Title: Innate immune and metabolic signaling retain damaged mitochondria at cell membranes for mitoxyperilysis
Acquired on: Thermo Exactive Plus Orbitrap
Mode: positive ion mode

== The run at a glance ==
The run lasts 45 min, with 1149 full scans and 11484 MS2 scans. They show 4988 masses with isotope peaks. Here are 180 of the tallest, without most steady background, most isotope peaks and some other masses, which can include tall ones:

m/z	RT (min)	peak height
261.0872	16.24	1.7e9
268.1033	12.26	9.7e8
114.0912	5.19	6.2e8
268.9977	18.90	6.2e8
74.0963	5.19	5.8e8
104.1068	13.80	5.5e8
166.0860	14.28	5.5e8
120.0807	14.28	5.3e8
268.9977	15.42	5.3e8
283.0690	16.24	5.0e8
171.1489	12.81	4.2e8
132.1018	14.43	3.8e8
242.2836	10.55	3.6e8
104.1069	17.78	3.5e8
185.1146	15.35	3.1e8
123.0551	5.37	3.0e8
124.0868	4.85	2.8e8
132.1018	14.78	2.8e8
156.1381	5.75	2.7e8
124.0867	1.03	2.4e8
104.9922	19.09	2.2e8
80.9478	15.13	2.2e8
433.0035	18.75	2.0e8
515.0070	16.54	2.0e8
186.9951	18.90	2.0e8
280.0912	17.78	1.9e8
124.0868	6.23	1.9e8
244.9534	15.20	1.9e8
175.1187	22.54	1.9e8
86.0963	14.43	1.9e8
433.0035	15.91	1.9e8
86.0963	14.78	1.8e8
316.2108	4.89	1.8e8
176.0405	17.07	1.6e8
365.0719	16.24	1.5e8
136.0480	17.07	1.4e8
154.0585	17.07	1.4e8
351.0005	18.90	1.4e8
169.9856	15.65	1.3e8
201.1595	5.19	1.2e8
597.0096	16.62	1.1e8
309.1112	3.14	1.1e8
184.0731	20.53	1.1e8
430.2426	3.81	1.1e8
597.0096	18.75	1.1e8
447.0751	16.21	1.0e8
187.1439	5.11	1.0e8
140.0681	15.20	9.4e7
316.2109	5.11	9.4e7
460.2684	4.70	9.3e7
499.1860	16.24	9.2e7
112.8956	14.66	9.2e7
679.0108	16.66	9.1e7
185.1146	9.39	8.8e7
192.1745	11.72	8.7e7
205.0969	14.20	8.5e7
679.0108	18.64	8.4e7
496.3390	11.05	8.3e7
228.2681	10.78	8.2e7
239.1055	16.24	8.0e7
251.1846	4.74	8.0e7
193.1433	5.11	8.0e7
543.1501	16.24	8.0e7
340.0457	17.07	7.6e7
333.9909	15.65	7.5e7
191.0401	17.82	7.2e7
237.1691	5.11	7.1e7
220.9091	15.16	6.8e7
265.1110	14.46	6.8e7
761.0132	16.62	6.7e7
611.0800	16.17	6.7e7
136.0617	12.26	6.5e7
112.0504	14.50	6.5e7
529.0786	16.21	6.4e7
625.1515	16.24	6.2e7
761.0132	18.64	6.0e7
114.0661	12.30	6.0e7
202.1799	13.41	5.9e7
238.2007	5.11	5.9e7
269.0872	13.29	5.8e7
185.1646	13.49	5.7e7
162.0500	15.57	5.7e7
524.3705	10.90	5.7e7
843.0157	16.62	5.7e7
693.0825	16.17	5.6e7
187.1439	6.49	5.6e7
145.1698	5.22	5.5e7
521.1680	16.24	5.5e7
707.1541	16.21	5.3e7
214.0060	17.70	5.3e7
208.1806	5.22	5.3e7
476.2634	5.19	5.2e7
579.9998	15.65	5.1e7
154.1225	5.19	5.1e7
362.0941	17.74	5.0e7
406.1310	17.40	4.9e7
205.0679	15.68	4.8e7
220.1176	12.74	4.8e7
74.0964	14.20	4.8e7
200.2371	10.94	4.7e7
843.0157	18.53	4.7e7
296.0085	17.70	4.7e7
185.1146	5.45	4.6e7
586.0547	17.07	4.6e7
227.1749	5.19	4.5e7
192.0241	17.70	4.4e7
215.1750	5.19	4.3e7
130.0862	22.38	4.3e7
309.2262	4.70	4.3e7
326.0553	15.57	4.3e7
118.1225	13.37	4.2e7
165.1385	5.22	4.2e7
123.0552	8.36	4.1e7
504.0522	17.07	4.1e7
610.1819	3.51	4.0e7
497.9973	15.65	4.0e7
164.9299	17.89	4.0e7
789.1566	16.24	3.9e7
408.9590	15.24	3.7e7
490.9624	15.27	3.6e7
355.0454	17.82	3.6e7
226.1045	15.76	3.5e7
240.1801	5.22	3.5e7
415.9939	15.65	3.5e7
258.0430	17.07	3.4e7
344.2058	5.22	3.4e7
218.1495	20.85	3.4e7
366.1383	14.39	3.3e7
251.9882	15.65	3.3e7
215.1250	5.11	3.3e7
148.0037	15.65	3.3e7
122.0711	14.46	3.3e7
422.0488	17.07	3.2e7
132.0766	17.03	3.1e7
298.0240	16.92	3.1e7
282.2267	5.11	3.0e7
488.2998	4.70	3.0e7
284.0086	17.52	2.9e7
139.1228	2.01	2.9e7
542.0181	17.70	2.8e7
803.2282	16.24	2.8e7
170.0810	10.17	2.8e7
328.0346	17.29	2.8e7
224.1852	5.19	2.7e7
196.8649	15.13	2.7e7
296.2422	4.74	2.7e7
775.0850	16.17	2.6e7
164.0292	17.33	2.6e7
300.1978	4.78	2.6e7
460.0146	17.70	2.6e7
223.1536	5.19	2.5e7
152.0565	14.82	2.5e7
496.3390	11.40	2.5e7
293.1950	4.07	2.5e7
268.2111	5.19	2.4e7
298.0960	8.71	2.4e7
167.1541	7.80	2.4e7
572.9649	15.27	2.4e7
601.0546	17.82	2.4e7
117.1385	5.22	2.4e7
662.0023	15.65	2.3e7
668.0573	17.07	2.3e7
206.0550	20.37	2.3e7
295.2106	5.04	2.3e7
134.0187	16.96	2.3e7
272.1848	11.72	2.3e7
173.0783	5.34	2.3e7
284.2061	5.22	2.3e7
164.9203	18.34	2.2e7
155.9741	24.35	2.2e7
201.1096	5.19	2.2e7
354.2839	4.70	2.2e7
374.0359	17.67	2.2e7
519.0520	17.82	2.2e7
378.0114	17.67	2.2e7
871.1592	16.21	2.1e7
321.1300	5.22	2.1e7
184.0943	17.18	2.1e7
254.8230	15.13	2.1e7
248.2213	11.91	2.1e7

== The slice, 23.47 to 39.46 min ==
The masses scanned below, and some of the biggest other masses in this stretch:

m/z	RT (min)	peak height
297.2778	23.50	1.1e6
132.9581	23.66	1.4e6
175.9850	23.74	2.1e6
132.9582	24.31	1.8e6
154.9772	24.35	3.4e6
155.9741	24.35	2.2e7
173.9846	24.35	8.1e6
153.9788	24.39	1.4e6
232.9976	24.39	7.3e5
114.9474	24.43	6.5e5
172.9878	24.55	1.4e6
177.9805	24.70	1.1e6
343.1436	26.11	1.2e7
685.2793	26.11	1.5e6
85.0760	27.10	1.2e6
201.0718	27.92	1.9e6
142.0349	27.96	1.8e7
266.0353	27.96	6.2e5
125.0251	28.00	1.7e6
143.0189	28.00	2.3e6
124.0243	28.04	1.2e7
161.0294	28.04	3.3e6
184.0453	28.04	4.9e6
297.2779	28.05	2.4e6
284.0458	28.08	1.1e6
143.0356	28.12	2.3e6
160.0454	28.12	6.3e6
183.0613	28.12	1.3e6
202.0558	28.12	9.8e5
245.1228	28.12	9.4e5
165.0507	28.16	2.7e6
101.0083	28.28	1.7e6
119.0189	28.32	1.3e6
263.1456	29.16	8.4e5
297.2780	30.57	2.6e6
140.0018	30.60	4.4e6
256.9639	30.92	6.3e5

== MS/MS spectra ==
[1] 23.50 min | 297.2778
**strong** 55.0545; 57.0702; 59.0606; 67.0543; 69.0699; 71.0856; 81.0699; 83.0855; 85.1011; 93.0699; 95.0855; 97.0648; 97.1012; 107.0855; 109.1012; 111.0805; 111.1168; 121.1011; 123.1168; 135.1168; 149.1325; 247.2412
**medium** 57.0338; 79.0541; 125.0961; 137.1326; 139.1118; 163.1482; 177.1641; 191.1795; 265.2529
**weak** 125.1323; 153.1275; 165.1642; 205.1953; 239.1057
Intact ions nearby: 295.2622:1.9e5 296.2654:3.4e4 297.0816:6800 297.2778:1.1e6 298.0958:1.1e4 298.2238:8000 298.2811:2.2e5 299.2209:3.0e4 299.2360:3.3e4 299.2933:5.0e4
A weak lead: FA 18:1 methyl ester, C19H36O2, [M+H]+.
Fragment ions: 55.0545: C4H7+; 57.0338: C3H5O+; 57.0702: C4H9+; 67.0543: C5H7+; 69.0699: C5H9+; 71.0856: C5H11+; 79.0541: C6H7+; 81.0699: C6H9+; 83.0855: C6H11+; 85.1011: C6H13+; 93.0699: C7H9+; 95.0855: C7H11+; 97.0648: C6H9O+; 97.1012: C7H13+; 107.0855: C8H11+; 109.1012: C8H13+; 111.0805: C7H11O+; 111.1168: C8H15+; 121.1011: C9H13+; 123.1168: C9H15+; 125.0961: C8H13O+; 125.1323: C9H17+; 135.1168: C10H15+; 137.1326: C10H17+; 139.1118: C9H15O+; 149.1325: C11H17+; 163.1482: C12H19+; 247.2412: C18H31+; 265.2529: C18H33O+ (loss of CH4O)

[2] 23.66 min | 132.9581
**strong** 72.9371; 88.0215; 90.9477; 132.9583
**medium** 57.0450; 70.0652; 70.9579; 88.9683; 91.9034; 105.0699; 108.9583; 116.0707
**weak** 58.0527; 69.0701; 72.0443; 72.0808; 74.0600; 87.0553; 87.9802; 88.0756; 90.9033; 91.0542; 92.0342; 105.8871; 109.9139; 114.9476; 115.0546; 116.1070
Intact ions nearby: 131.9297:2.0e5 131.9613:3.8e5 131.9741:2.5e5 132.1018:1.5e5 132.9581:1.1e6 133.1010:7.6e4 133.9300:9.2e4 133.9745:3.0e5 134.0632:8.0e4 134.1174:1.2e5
Likely iron adduct ion: FeC2H5O3+.

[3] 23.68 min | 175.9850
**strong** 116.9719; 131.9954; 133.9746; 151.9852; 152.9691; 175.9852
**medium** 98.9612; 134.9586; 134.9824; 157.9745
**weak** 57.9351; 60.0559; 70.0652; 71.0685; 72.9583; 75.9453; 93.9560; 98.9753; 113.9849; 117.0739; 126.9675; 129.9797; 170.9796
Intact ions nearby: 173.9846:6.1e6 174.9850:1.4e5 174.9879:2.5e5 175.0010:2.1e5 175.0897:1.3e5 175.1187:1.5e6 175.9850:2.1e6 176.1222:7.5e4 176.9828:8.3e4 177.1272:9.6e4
Reads as inorganic or metal-containing ion.

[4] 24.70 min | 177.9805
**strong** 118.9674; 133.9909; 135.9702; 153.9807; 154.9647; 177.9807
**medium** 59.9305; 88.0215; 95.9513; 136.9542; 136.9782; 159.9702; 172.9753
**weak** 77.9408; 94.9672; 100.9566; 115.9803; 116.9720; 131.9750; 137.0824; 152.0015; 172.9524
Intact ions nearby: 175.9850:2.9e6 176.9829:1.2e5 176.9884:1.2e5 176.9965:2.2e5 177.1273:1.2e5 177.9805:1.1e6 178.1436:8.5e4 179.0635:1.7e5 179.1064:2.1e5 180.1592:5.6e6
Reads as inorganic or metal-containing ion.

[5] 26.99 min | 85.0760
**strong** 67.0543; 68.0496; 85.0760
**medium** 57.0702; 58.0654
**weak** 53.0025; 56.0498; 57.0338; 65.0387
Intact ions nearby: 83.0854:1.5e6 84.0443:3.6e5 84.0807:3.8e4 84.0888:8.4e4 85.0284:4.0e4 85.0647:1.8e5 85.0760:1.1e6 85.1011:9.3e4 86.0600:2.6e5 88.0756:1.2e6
C4H9N2+; most likely C4H8N2 as [M+H]+. No structure assigned.

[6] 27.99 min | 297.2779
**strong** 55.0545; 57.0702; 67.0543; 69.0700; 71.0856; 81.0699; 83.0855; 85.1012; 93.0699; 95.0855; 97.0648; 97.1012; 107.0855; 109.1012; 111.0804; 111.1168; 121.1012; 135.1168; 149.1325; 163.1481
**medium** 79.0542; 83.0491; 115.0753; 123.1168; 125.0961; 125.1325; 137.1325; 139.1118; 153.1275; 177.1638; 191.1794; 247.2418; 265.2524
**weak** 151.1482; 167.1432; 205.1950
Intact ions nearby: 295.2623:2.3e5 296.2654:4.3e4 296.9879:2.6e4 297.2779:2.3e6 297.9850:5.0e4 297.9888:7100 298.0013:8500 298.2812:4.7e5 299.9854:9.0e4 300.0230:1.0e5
A weak lead: FA 18:1 methyl ester, C19H36O2, [M+H]+.
Fragment ions: 55.0545: C4H7+; 57.0702: C4H9+; 67.0543: C5H7+; 69.0700: C5H9+; 71.0856: C5H11+; 79.0542: C6H7+; 81.0699: C6H9+; 83.0491: C5H7O+; 83.0855: C6H11+; 85.1012: C6H13+; 93.0699: C7H9+; 95.0855: C7H11+; 97.0648: C6H9O+; 97.1012: C7H13+; 107.0855: C8H11+; 109.1012: C8H13+; 111.0804: C7H11O+; 111.1168: C8H15+; 115.0753: C6H11O2+; 121.1012: C9H13+; 123.1168: C9H15+; 125.0961: C8H13O+; 125.1325: C9H17+; 135.1168: C10H15+; 137.1325: C10H17+; 139.1118: C9H15O+; 149.1325: C11H17+; 151.1482: C11H19+; 153.1275: C10H17O+; 163.1481: C12H19+; 167.1432: C11H19O+; 247.2418: C18H31+; 265.2524: C18H33O+ (loss of CH4O)

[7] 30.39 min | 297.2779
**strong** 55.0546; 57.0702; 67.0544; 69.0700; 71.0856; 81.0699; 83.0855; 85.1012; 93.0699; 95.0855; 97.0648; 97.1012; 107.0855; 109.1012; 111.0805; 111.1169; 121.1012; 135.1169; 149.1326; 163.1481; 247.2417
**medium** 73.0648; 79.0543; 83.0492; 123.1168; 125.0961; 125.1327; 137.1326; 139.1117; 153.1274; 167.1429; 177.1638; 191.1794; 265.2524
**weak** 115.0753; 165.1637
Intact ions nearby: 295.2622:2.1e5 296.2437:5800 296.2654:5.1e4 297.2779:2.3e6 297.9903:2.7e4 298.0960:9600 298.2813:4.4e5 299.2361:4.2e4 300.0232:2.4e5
A weak lead: FA 18:1 methyl ester, C19H36O2, [M+H]+.
Fragment ions: 55.0546: C4H7+; 57.0702: C4H9+; 67.0544: C5H7+; 69.0700: C5H9+; 71.0856: C5H11+; 73.0648: C4H9O+; 79.0543: C6H7+; 81.0699: C6H9+; 83.0492: C5H7O+; 83.0855: C6H11+; 85.1012: C6H13+; 93.0699: C7H9+; 95.0855: C7H11+; 97.0648: C6H9O+; 97.1012: C7H13+; 107.0855: C8H11+; 109.1012: C8H13+; 111.0805: C7H11O+; 111.1169: C8H15+; 121.1012: C9H13+; 123.1168: C9H15+; 125.0961: C8H13O+; 125.1327: C9H17+; 135.1169: C10H15+; 137.1326: C10H17+; 139.1117: C9H15O+; 149.1326: C11H17+; 153.1274: C10H17O+; 163.1481: C12H19+; 167.1429: C11H19O+; 247.2417: C18H31+; 265.2524: C18H33O+ (loss of CH4O)

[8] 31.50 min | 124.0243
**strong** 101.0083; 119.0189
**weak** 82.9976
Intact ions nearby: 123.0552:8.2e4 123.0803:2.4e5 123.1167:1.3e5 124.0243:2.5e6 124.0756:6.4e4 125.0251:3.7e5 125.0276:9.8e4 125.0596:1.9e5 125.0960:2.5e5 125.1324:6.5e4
Likely magnesium adduct ion: MgC4H6NO2+.

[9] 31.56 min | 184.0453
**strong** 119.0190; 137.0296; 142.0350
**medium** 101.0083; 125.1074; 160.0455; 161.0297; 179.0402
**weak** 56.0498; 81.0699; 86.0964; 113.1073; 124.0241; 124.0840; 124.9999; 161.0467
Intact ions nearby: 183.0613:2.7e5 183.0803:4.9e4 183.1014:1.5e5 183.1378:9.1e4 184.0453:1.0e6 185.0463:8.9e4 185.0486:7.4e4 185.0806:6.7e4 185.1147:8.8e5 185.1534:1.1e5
Likely magnesium adduct ion: MgC6H10NO4+.

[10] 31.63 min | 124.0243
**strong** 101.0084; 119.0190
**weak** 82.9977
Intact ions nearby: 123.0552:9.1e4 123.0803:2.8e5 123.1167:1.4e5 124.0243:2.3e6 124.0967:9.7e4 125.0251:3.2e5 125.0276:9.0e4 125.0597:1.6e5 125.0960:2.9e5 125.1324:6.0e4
Likely magnesium adduct ion: MgC4H6NO2+.

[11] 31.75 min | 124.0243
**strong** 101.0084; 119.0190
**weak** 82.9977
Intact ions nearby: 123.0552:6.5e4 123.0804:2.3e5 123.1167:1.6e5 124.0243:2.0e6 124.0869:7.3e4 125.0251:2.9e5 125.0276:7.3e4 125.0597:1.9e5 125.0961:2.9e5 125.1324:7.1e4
Likely magnesium adduct ion: MgC4H6NO2+.

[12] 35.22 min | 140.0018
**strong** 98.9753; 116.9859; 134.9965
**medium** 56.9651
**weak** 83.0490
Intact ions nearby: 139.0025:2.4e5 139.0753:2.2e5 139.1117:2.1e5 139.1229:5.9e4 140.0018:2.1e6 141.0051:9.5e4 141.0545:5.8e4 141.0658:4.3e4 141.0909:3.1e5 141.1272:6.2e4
Reads as inorganic or metal-containing ion.

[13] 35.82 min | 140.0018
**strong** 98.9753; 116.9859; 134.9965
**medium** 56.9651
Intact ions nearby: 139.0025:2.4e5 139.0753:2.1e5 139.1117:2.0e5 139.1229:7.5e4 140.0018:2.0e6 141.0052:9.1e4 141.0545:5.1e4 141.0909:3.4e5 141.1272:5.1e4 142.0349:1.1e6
Reads as inorganic or metal-containing ion.

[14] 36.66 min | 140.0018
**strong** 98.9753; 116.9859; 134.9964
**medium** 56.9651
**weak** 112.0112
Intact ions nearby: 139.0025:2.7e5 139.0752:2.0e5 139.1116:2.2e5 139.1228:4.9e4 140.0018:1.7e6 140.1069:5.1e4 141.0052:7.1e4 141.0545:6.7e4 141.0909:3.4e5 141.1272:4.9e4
Reads as inorganic or metal-containing ion.

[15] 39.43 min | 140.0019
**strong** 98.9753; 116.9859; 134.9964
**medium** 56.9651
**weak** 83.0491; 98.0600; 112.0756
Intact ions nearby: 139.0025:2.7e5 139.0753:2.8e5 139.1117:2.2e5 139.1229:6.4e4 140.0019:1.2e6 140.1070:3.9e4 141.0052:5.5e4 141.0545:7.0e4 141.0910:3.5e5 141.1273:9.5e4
Reads as inorganic or metal-containing ion.

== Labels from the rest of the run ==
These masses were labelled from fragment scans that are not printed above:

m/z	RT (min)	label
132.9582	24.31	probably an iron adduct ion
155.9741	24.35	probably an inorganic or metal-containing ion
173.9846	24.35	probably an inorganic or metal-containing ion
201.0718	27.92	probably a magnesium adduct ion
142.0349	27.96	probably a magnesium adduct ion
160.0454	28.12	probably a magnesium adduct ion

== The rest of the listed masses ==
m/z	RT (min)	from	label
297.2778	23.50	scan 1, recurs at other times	tentatively FA 18:1 methyl ester, C19H36O2 [M+H]+ (perhaps background, or a peak's tail)
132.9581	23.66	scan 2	probably an iron adduct ion
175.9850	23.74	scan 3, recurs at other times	probably an inorganic or metal-containing ion (perhaps background, or a peak's tail)
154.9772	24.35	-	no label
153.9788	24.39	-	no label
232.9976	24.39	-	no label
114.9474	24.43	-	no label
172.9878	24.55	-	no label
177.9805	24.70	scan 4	probably an inorganic or metal-containing ion
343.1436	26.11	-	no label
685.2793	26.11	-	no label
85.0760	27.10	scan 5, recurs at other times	probably C4H8N2 [M+H]+ (perhaps background, or a peak's tail)
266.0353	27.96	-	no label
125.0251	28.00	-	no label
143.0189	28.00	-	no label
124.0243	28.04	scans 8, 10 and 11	probably a magnesium adduct ion
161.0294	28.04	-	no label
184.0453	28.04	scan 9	probably a magnesium adduct ion
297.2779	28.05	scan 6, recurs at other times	tentatively FA 18:1 methyl ester, C19H36O2 [M+H]+ (perhaps background, or a peak's tail)
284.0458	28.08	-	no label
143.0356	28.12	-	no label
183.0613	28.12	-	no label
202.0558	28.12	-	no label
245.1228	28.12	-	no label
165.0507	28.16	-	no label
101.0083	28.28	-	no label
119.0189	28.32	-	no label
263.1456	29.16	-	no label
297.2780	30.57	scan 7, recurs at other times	tentatively FA 18:1 methyl ester, C19H36O2 [M+H]+ (perhaps background, or a peak's tail)
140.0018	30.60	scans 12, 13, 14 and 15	probably an inorganic or metal-containing ion
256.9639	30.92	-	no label